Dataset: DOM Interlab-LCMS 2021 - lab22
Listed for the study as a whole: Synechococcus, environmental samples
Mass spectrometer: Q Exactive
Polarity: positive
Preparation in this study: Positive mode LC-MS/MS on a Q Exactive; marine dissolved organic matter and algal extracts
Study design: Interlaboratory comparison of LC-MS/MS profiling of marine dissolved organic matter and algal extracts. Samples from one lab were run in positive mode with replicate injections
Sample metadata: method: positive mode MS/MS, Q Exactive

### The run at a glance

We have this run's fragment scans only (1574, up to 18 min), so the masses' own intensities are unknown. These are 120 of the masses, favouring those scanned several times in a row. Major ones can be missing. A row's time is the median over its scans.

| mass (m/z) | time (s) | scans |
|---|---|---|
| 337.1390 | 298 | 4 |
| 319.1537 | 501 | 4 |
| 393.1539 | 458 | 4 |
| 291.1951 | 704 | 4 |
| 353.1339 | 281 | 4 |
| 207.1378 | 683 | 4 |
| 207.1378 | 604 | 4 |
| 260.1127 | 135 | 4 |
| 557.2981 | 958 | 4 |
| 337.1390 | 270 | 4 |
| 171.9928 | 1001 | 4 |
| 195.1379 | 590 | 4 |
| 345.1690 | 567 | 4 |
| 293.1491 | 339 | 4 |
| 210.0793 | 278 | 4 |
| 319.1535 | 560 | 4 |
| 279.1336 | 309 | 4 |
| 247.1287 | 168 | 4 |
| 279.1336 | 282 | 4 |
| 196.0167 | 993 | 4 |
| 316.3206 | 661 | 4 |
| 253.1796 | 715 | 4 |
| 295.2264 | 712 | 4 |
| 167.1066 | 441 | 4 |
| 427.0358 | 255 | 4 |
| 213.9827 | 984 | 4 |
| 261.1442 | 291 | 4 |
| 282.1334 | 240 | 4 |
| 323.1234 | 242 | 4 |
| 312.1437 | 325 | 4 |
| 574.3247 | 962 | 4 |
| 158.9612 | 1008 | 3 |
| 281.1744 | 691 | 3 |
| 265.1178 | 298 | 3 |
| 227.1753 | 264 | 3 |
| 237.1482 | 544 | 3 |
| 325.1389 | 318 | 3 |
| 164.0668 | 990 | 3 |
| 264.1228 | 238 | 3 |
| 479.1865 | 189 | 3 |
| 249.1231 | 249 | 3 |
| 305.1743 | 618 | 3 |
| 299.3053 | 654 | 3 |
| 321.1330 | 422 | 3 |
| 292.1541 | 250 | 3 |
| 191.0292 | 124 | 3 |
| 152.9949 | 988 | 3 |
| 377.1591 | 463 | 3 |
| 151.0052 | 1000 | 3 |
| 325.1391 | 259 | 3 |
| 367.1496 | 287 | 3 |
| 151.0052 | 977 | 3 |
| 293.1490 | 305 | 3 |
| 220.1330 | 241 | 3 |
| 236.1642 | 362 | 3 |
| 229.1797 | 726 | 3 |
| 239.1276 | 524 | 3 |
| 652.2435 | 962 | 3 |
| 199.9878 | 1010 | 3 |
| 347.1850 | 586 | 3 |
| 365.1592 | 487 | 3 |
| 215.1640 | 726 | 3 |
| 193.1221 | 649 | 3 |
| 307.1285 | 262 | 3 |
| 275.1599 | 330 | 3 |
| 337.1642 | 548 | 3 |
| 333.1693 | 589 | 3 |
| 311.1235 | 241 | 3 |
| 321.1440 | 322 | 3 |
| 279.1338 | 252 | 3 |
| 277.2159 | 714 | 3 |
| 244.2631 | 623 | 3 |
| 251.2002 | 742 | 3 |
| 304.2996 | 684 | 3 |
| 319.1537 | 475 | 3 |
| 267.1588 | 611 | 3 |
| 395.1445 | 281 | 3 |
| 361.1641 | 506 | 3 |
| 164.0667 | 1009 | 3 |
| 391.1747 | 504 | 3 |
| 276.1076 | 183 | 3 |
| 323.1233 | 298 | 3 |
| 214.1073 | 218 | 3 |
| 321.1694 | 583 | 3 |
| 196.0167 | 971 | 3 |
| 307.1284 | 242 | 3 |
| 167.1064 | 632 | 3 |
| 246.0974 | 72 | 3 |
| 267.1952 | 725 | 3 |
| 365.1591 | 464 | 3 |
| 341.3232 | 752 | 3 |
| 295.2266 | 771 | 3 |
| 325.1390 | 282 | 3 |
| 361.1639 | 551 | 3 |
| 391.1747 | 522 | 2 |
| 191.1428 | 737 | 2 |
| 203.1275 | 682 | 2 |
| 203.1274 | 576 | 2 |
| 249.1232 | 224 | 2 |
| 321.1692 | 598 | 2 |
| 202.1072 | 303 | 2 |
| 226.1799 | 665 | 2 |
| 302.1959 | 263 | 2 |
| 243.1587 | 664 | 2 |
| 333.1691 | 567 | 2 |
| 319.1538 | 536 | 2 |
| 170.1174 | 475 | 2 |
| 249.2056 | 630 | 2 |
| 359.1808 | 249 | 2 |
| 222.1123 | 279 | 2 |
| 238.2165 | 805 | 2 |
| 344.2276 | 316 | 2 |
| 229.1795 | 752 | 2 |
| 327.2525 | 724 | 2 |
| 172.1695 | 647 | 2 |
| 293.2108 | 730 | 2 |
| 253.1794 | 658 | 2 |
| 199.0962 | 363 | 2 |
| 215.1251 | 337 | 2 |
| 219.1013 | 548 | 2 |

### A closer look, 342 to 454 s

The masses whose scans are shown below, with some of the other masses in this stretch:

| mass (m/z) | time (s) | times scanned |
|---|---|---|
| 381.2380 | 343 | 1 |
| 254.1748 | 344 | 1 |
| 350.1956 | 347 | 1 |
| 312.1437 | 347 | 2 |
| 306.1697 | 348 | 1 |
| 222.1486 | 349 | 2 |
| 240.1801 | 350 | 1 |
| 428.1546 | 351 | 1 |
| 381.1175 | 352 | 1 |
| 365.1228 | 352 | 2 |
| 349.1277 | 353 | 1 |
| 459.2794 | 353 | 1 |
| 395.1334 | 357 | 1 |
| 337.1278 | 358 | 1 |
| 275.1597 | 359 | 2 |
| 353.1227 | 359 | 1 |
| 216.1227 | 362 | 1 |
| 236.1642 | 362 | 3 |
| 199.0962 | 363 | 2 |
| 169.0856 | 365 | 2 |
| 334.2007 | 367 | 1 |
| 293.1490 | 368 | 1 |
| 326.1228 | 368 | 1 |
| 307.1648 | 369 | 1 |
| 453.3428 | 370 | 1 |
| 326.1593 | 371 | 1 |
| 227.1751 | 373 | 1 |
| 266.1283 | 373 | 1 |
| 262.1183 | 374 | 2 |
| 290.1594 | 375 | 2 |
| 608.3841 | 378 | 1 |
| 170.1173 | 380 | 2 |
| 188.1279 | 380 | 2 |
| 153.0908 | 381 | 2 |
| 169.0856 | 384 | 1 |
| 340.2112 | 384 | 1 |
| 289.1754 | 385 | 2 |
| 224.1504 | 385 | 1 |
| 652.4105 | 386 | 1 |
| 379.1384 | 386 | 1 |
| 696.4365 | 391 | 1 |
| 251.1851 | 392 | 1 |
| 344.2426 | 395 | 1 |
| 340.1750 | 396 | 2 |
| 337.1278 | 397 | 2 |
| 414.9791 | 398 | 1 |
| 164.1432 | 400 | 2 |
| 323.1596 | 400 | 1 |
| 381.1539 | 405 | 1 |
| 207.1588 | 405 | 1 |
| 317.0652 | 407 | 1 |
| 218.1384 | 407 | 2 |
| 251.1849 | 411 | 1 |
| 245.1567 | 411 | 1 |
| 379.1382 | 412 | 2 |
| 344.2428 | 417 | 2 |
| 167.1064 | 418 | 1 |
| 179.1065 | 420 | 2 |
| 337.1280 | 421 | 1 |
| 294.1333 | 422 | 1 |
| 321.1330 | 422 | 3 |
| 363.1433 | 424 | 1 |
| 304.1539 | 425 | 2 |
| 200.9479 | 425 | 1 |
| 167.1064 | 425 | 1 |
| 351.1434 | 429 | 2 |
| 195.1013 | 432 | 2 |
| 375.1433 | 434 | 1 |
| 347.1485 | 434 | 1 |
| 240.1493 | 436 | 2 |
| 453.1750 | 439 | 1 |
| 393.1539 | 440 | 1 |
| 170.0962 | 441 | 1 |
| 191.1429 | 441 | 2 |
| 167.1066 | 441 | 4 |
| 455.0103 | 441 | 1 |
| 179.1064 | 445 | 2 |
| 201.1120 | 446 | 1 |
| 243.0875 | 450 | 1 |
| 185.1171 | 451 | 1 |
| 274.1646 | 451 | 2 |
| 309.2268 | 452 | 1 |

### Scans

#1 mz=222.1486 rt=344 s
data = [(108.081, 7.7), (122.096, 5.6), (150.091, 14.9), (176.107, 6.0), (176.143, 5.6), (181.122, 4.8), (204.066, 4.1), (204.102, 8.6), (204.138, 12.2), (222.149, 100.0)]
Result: Ion formula C13H20NO2+; adduct and structure open.
Annotated peaks: 108.081 C7H10N+; 122.096 C8H12N+; 150.091 C9H12NO+ (C4H8O lost); 176.107 C11H14NO+ (C2H6O lost); 176.143 C12H18N+ (CH2O2 lost); 181.122 C11H17O2+ (C2H3N lost); 204.138 C13H18NO+ (H2O lost); 222.149 C13H20NO2+ precursor

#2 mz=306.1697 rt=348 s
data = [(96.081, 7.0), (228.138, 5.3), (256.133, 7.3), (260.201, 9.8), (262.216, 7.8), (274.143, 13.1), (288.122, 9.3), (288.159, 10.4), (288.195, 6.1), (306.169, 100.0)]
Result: Ion C17H24NO4+, likely [M+H]+ of C17H23NO4; structure open.
Annotated peaks: 96.081 C6H10N+; 228.138 C15H18NO+ (C2H6O3 lost); 256.133 C16H18NO2+; 274.143 C16H20NO3+ (CH4O lost); 288.159 C17H22NO3+ (H2O lost); 306.169 C17H24NO4+ precursor

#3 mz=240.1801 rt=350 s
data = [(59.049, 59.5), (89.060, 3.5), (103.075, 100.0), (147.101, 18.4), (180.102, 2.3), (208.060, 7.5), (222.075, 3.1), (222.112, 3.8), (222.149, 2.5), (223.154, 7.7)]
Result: [M+NH4]+ of C10H22O5: Tetraglyme, COCCOCCOCCOCCOC. Class: Organooxygen compounds.
Annotated peaks: 59.049 C3H7O+; 103.075 C5H11O2+; 147.101 C7H15O3+; 223.154 C10H23O5+ (NH3 lost)
Chance of each structure for C10H22O5 [M+NH4]+: Tetraglyme, COCCOCCOCCOCCOC, p=0.98; other, p=0.02

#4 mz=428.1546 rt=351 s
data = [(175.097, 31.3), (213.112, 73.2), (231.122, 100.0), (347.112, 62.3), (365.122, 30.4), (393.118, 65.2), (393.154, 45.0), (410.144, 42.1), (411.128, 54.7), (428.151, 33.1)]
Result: Ion formula C19H26NO10+; adduct and structure open.
Annotated peaks: 175.097 C8H15O4+; 213.112 C11H17O4+; 231.122 C11H19O5+; 347.112 C18H19O7+; 365.122 C18H21O8+ (CH5NO2 lost); 393.118 C19H21O9+ (H2O + NH3 lost); 410.144 C19H24NO9+ (H2O lost); 411.128 C19H23O10+ (NH3 lost); 428.151 C19H26NO10+ precursor

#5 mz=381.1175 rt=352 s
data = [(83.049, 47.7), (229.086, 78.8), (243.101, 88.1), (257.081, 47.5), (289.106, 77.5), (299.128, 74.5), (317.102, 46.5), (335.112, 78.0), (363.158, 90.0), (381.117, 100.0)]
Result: Tentative composition C18H21O9+.
Annotated peaks: 83.049 C5H7O+; 229.086 C14H13O3+; 243.101 C15H15O3+; 257.081 C15H13O4+; 289.106 C16H17O5+ (C2H4O4 lost); 317.102 C17H17O6+ (CH2O2 + H2O lost); 335.112 C17H19O7+ (CH2O2 lost); 381.117 C18H21O9+ precursor

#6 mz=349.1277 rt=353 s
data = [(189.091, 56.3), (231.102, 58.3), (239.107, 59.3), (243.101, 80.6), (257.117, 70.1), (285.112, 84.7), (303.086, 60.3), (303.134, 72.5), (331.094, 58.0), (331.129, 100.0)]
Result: Tentative composition C18H21O7+.
Annotated peaks: 189.091 C12H13O2+; 231.102 C14H15O3+; 239.107 C16H15O2+; 243.101 C15H15O3+; 257.117 C16H17O3+ (C2H4O4 lost); 285.112 C17H17O4+ (CH2O2 + H2O lost); 303.086 C16H15O6+ (C2H6O lost)

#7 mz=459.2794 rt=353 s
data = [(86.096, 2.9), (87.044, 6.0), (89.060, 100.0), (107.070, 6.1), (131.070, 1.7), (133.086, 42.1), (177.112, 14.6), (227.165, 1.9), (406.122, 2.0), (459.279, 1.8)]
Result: [M+H]+ of C20H42O11: decaethylene glycol, OCCOCCOCCOCCOCCOCCOCCOCCOCCOCCO. Class: Organooxygen compounds.
Annotated peaks: 87.044 C4H7O2+; 89.060 C4H9O2+; 107.070 C4H11O3+; 133.086 C6H13O3+; 177.112 C8H17O4+; 459.279 C20H43O11+ precursor
Chance of each structure for C20H42O11 [M+H]+: decaethylene glycol, OCCOCCOCCOCCOCCOCCOCCOCCOCCOCCO, p=0.90; other, p=0.10

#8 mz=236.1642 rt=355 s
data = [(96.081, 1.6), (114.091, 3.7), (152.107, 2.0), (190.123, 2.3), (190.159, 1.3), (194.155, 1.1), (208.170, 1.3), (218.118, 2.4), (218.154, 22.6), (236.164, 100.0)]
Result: Ion formula C14H22NO2+; adduct and structure open.
Annotated peaks: 96.081 C6H10N+; 114.091 C6H12NO+; 152.107 C9H14NO+ (C5H8O lost); 190.123 C12H16NO+ (C2H6O lost); 190.159 C13H20N+ (CH2O2 lost); 194.155 C12H20NO+ (C2H2O lost); 208.170 C13H22NO+ (CO lost); 218.154 C14H20NO+ (H2O lost); 236.164 C14H22NO2+ precursor

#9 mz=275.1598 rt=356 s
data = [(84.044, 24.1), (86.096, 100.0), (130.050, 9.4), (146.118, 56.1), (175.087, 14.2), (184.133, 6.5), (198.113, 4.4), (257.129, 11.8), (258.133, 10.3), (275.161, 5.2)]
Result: Level 3: related to the [M+H]+ ion of gamma-Glutamylleucine, CC(C)CC(NC(=O)CCC(N)C(=O)O)C(=O)O, with +CH2 (+14.0157 Da). Formula C12H22N2O5, [M+H]+. Likely change: one more CH2 (methylated form or homolog). The scaffold is a hypothesis.
Annotated peaks: 84.044 C4H6NO+; 86.096 C5H12N+; 130.050 C5H8NO3+; 146.118 C7H16NO2+; 184.133 C10H18NO2+ (C2H5NO3 lost); 198.113 C10H16NO3+ (C2H7NO2 lost); 258.133 C12H20NO5+ (NH3 lost); 275.161 C12H23N2O5+ precursor

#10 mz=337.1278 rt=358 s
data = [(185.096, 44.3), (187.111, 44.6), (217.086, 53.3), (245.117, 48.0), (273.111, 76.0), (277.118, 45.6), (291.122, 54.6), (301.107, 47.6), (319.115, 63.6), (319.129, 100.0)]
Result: Ion formula C17H21O7+; adduct and structure open.
Annotated peaks: 185.096 C13H13O+; 187.111 C13H15O+; 217.086 C13H13O3+; 245.117 C15H17O3+ (C2H4O4 lost); 291.122 C16H19O5+ (CH2O2 lost); 301.107 C17H17O5+ (2 H2O lost)

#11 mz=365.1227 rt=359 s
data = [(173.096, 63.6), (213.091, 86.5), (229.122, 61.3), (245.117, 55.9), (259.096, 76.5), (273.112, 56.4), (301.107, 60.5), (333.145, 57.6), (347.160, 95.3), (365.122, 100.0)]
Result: Ion C18H21O8+, likely [M+H]+ of C18H20O8; structure open.
Annotated peaks: 173.096 C12H13O+; 213.091 C14H13O2+; 229.122 C15H17O2+; 245.117 C15H17O3+; 259.096 C15H15O4+; 273.112 C16H17O4+ (C2H4O4 lost); 301.107 C17H17O5+ (CH2O2 + H2O lost); 365.122 C18H21O8+ precursor

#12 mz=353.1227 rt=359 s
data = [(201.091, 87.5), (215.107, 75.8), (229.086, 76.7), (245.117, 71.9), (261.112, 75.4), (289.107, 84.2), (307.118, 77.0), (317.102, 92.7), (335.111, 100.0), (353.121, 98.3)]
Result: Ion C17H21O8+, likely [M+H]+ of C17H20O8; structure open.
Annotated peaks: 201.091 C13H13O2+; 215.107 C14H15O2+; 229.086 C14H13O3+; 245.117 C15H17O3+; 261.112 C15H17O4+ (C2H4O4 lost); 289.107 C16H17O5+ (CH2O2 + H2O lost); 307.118 C16H19O6+ (CH2O2 lost); 317.102 C17H17O6+ (2 H2O lost); 353.121 C17H21O8+ precursor

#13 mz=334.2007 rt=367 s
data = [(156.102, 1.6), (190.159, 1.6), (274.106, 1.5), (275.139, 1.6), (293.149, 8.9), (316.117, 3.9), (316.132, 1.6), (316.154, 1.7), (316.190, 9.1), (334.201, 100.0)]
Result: Tentative composition C19H28NO4+.

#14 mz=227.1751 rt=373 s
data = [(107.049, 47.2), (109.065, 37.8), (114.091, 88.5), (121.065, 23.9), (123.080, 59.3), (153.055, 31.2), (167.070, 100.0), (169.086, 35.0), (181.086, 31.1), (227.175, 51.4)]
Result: Tentative composition C12H23N2O2+. This ion alone may not settle the call.
Annotated peaks: 107.049 C7H7O+; 109.065 C7H9O+; 114.091 C6H12NO+; 121.065 C8H9O+; 123.080 C8H11O+; 227.175 C12H23N2O2+ precursor

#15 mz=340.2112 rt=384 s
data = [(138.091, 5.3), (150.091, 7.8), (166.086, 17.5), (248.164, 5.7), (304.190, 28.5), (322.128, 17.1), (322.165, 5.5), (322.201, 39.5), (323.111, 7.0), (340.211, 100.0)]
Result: Tentative composition C18H30NO5+.
Annotated peaks: 138.091 C8H12NO+; 150.091 C9H12NO+; 166.086 C9H12NO2+; 248.164 C15H22NO2+ (C3H8O3 lost); 304.190 C18H26NO3+ (2 H2O lost); 322.201 C18H28NO4+ (H2O lost); 340.211 C18H30NO5+ precursor

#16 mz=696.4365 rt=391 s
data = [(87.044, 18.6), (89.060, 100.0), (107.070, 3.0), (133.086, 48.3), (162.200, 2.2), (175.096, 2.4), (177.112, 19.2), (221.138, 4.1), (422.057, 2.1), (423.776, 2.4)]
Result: [M+NH4]+ of C30H62O16, probably HO-PEG15-OH, OCCOCCOCCOCCOCCOCCOCCOCCOCCOCCOCCOCCOCCOCCOCCO.
Annotated peaks: 87.044 C4H7O2+; 89.060 C4H9O2+; 133.086 C6H13O3+; 177.112 C8H17O4+; 221.138 C10H21O5+
Chance of each structure for C30H62O16 [M+NH4]+: HO-PEG15-OH, OCCOCCOCCOCCOCCOCCOCCOCCOCCOCCOCCOCCOCCOCCOCCO, p=0.88; other, p=0.12

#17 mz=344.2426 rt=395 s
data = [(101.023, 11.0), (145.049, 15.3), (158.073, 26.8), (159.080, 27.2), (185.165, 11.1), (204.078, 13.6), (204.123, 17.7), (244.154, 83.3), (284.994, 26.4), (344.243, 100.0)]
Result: Tentative composition C18H34NO5+.
Annotated peaks: 101.023 C4H5O3+; 145.049 C6H9O4+; 158.073 C11H10O+•; 159.080 C11H11O+; 204.123 C9H18NO4+; 244.154 C12H22NO4+; 344.243 C18H34NO5+ precursor

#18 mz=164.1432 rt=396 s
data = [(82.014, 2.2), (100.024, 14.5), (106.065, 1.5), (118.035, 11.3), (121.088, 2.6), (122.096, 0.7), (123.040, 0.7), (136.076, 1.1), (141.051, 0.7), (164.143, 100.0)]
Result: Tentative composition C11H18N+. This spectrum alone may not be enough to confirm it.

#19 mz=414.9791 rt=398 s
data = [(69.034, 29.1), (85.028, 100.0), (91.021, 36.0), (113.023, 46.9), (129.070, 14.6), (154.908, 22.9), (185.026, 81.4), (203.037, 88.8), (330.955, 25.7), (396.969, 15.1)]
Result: Ranked ion formulas (unconfirmed): C15H11O10S2+ 0.08. Losses from the precursor: H2O to 396.969. Small ions: 129.070 C10H9+, 113.023 C5H5O3+, 85.028 C4H5O2+, 69.034 C4H5O+.

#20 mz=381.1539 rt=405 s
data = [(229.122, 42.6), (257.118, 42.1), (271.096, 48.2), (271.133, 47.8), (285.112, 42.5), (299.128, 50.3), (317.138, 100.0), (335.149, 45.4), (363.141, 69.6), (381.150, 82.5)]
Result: Losses from the precursor: CH2O2 to 335.149, CH2O2 + H2O to 317.138.

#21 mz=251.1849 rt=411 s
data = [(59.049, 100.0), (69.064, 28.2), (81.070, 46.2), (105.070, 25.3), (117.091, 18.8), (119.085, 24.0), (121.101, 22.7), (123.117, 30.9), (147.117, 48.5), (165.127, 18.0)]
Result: Ion C12H27O5+, likely [M+H]+ of C12H26O5; structure open.
Annotated peaks: 59.049 C3H7O+; 81.070 C6H9+; 105.070 C8H9+; 117.091 C6H13O2+; 119.085 C9H11+; 121.101 C9H13+; 123.117 C9H15+; 147.117 C11H15+; 165.127 C11H17O+
Chance of each structure for C12H26O5 [M+H]+: Tetrapropylene glycol, CC(O)COC(C)COC(C)COC(C)CO, p=0.29; CC(O)COC(C)COCC(C)OCC(C)O, p=0.08; 2-butyl-4-(2-hydroxypropoxy)pentane-1,2,5-triol, CCCCC(O)(CO)CC(CO)OCC(C)O, p=0.04; other, p=0.59

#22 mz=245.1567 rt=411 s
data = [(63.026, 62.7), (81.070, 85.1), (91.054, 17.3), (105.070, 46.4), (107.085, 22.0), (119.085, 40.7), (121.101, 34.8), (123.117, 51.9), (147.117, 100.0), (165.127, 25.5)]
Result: Ranked ion formulas (unconfirmed): C13H25O2S+ 0.88. Assuming C13H25O2S+: peaks explained: 165.127 C11H17O+, 147.117 C11H15+, 123.117 C9H15+, 121.101 C9H13+, 119.085 C9H11+, 107.085 C8H11+, 105.070 C8H9+, 91.054 C7H7+, 81.070 C6H9+, 63.026 C2H7S+.

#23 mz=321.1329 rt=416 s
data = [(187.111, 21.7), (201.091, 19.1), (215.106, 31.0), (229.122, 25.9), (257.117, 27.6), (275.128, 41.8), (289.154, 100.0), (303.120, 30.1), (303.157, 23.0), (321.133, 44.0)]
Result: Ion formula C17H21O6+; adduct and structure open.
Annotated peaks: 187.111 C13H15O+; 201.091 C13H13O2+; 215.106 C14H15O2+; 229.122 C15H17O2+ (C2H4O4 lost); 257.117 C16H17O3+ (CH2O2 + H2O lost); 275.128 C16H19O4+ (CH2O2 lost); 321.133 C17H21O6+ precursor

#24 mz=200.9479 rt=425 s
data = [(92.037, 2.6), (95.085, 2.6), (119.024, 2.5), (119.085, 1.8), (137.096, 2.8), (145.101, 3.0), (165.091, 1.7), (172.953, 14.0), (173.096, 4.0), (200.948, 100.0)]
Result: Losses from the precursor: CO to 172.953.

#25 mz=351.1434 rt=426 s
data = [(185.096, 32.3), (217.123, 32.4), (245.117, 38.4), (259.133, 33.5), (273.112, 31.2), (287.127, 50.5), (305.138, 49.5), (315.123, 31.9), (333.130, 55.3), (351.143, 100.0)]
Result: Ion C18H23O7+, likely [M+H]+ of C18H22O7; structure open.
Annotated peaks: 185.096 C13H13O+; 217.123 C14H17O2+; 245.117 C15H17O3+; 259.133 C16H19O3+ (C2H4O4 lost); 273.112 C16H17O4+ (C2H6O3 lost); 287.127 C17H19O4+ (CH2O2 + H2O lost); 305.138 C17H21O5+ (CH2O2 lost); 315.123 C18H19O5+ (2 H2O lost); 351.143 C18H23O7+ precursor
Chance of each structure for C18H22O7 [M+H]+: CCc1oc(=O)cc2c1CC1OC(=O)C3(C)C(O)C(O)C(O)C2(C)C13, p=0.07; CC1C(=O)OC2CC34C5CC(C(C)(C)C)C3C(=O)OC4(C(=O)O5)C21O, p=0.07; CC(C)C1OC(=O)C2=C1C(O)C1OC(=O)C3(C)C(O)C4OC4C2(C)C13, p=0.04; CC(C)c1oc(=O)cc2c1C(O)C1OC(=O)C3CC(O)C(O)C2(C)C31, p=0.04; other, p=0.78

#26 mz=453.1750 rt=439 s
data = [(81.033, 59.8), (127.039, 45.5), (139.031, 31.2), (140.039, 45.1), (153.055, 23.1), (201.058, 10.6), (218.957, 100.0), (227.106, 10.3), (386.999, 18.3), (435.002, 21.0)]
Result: Small ions: 153.055 C8H9O3+, 127.039 C6H7O3+, 81.033 C5H5O+.

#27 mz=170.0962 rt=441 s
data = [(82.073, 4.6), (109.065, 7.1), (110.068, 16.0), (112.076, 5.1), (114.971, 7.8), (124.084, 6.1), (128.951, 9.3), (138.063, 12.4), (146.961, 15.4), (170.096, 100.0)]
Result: Tentative composition C12H12N+. This spectrum alone may not be enough to confirm it.

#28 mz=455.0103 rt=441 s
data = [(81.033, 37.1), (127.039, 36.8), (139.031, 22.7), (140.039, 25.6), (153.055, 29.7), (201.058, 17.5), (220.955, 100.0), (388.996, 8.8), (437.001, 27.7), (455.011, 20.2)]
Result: Losses from the precursor: H2O to 437.001. Small ions: 153.055 C8H9O3+, 127.039 C6H7O3+, 81.033 C5H5O+.

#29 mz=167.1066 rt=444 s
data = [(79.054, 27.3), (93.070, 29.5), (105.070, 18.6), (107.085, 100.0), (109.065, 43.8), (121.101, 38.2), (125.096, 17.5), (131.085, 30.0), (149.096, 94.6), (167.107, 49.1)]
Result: Ion formula C10H15O2+; adduct and structure open.
Annotated peaks: 79.054 C6H7+ (C4H8O2 lost); 93.070 C7H9+ (C3H6O2 lost); 105.070 C8H9+ (C2H6O2 lost); 107.085 C8H11+ (C2H4O2 lost); 109.065 C7H9O+ (C3H6O lost); 121.101 C9H13+ (CH2O2 lost); 125.096 C8H13O+ (C2H2O lost); 131.085 C10H11+ (2 H2O lost); 149.096 C10H13O+ (H2O lost); 167.107 C10H15O2+ precursor

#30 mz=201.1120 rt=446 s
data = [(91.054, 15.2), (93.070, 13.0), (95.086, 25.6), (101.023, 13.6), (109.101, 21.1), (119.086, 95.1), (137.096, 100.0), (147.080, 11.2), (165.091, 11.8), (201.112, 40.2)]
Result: Ion formula C10H17O4+; adduct and structure open.
Annotated peaks: 91.054 C7H7+; 93.070 C7H9+; 95.086 C7H11+; 101.023 C4H5O3+; 109.101 C8H13+ (C2H4O4 lost); 119.086 C9H11+; 137.096 C9H13O+ (CH2O2 + H2O lost); 147.080 C10H11O+ (3 H2O lost); 165.091 C10H13O2+ (2 H2O lost); 201.112 C10H17O4+ precursor

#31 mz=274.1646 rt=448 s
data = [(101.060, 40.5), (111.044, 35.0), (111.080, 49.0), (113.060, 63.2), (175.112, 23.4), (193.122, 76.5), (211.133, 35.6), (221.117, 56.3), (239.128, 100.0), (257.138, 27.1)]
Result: Ion formula C13H24NO5+; adduct and structure open.
Annotated peaks: 101.060 C5H9O2+; 111.044 C6H7O2+; 111.080 C7H11O+; 113.060 C6H9O2+; 175.112 C12H15O+; 193.122 C12H17O2+; 211.133 C12H19O3+ (CH5NO2 lost); 221.117 C13H17O3+ (2 H2O + NH3 lost); 239.128 C13H19O4+ (H2O + NH3 lost); 257.138 C13H21O5+ (NH3 lost)

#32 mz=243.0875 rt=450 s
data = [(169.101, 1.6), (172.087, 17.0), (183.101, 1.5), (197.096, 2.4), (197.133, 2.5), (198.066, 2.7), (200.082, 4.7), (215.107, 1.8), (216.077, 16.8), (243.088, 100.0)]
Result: Tentatively lumichrome, Cc1cc2nc3[nH]c(=O)[nH]c(=O)c3nc2cc1C (C12H10N4O2, [M+H]+).
Annotated peaks: 172.087 C10H10N3+ (C2HNO2 lost); 198.066 C11H8N3O+ (CH3NO lost); 200.082 C11H10N3O+ (HNCO lost); 216.077 C11H10N3O2+ (HCN lost); 243.088 C12H11N4O2+ precursor
Chance of each structure for C12H10N4O2 [M+H]+: lumichrome, Cc1cc2nc3[nH]c(=O)[nH]c(=O)c3nc2cc1C, p=0.65; 8,9-dimethyl-1H-pyrimido[5,4-c]cinnoline-2,4-dione, Cc1cc2nnc3c(=O)[nH]c(=O)[nH]c3c2cc1C, p=0.07; other, p=0.28

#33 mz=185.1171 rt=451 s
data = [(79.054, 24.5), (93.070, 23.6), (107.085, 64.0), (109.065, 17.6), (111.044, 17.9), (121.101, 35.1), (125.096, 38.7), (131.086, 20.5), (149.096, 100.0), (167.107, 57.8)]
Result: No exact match. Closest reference: 3-hydroxy-4-decenoic acid, CCCCCC=CC(O)CC(=O)O ([M+H-H2O]+ 169.1223), shifted by +15.9949 (+O). Ion formula C10H17O3+. Treat the relationship as a lead only.
Annotated peaks: 79.054 C6H7+; 93.070 C7H9+ (C3H8O3 lost); 107.085 C8H11+ (C2H6O3 lost); 109.065 C7H9O+ (C3H8O2 lost); 111.044 C6H7O2+ (C4H10O lost); 125.096 C8H13O+ (C2H4O2 lost); 131.086 C10H11+ (3 H2O lost); 149.096 C10H13O+ (2 H2O lost); 167.107 C10H15O2+ (H2O lost)

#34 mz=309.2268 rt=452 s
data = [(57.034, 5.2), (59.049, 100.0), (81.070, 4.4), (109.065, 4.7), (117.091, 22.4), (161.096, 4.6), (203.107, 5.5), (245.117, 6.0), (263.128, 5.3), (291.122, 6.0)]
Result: Ion C15H33O6+, likely [M+H]+ of C15H32O6; structure open. Class: Organooxygen compounds.
Annotated peaks: 57.034 C3H5O+; 59.049 C3H7O+; 81.070 C6H9+; 109.065 C7H9O+; 117.091 C6H13O2+; 161.096 C11H13O+
Chance of each structure for C15H32O6 [M+H]+: PPG (5), CC(O)COC(C)COC(C)COC(C)COC(C)CO, p=0.28; CC(O)COCC(C)OC(C)COCC(C)OC(C)CO, p=0.08; CC(O)COC(C)COCC(C)OCC(C)OCC(C)O, p=0.04; OCCCOCCCOCCCOCCCOCCCO, p=0.03; other, p=0.57

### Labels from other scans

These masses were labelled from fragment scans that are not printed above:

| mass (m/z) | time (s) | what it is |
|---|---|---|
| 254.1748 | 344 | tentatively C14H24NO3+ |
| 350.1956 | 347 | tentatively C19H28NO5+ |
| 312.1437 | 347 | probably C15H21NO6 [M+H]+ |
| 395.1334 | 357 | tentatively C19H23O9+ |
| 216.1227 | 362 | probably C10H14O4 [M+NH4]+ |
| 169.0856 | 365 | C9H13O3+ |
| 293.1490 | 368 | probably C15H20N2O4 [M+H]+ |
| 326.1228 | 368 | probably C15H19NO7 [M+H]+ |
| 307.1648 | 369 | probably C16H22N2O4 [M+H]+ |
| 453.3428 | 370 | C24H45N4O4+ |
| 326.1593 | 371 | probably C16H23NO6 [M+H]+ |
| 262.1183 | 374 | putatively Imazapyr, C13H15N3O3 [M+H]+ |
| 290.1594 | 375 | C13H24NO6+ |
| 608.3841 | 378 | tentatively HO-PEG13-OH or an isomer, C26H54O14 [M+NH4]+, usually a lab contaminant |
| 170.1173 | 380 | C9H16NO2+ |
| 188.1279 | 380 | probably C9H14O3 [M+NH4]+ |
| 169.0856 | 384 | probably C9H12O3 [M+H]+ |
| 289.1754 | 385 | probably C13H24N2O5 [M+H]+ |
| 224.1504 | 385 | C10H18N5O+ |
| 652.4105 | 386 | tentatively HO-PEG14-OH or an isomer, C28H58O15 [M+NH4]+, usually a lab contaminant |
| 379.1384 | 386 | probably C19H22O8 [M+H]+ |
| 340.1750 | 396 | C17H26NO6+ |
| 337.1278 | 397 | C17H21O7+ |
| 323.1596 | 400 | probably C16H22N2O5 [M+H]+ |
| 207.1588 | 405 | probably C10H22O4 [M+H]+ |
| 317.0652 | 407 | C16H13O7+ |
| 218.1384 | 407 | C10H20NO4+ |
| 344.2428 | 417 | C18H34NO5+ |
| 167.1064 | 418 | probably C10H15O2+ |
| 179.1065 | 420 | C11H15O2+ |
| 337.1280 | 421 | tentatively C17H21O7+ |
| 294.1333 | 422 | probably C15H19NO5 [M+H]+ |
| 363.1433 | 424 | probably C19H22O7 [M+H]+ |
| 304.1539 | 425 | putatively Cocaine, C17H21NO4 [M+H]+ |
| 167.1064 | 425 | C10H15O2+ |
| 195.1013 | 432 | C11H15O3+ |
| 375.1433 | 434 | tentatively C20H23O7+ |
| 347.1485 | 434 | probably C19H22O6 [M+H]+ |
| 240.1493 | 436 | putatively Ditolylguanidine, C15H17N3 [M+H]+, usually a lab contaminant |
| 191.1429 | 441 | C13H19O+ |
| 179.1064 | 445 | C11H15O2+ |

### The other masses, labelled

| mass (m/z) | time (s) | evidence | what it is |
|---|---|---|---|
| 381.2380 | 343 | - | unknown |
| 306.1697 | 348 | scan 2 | probably C17H23NO4 [M+H]+ |
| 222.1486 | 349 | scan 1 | C13H20NO2+ |
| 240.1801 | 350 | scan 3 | Tetraglyme, C10H22O5 [M+NH4]+, usually a lab contaminant |
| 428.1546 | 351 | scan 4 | C19H26NO10+ |
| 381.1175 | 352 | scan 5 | tentatively C18H21O9+ |
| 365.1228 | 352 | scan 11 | probably C18H20O8 [M+H]+ |
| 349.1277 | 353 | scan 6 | tentatively C18H21O7+ |
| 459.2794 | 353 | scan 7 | decaethylene glycol, C20H42O11 [M+H]+, usually a lab contaminant |
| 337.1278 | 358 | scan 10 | C17H21O7+ |
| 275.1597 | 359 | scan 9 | probably C12H22N2O5 [M+H]+ |
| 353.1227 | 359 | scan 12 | probably C17H20O8 [M+H]+ |
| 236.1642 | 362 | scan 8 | C14H22NO2+ |
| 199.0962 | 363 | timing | probably [M+H]+ of the molecule that gives 216.1227 (C10H14O4) |
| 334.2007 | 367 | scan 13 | tentatively C19H28NO4+ |
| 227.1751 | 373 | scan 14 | tentatively C12H23N2O2+ |
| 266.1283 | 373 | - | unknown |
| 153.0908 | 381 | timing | probably [M+H-H2O]+ of the molecule that gives 188.1279 (C9H14O3) |
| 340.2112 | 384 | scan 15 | tentatively C18H30NO5+ |
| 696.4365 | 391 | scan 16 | likely HO-PEG15-OH, C30H62O16 [M+NH4]+, usually a lab contaminant |
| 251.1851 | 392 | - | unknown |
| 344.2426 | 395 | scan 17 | tentatively C18H34NO5+ |
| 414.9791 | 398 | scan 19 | unknown |
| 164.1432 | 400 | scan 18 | tentatively C11H18N+ |
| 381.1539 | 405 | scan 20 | unknown |
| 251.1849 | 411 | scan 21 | probably C12H26O5 [M+H]+ |
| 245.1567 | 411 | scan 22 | unknown |
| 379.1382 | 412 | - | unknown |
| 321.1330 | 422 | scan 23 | C17H21O6+ |
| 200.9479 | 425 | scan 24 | unknown |
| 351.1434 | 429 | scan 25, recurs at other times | probably C18H22O7 [M+H]+ (perhaps background, or a peak's tail) |
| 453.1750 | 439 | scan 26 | unknown |
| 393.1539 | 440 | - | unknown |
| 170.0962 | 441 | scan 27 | tentatively C12H12N+ |
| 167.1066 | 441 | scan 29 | C10H15O2+ |
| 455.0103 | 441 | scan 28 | unknown |
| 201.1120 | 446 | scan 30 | C10H17O4+ |
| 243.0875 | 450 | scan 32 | tentatively lumichrome, C12H10N4O2 [M+H]+ |
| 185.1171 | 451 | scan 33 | C10H17O3+ |
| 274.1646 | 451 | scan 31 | C13H24NO5+ |
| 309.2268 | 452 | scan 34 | probably C15H32O6 [M+H]+ |

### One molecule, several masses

- At 362 s, 2 masses probably come from one molecule, C10H14O4: 216.1227 [M+NH4]+ and 199.0962 [M+H]+.
- At 380 s, 2 masses probably come from one molecule, C9H14O3: 188.1279 [M+NH4]+ and 153.0908 [M+H-H2O]+.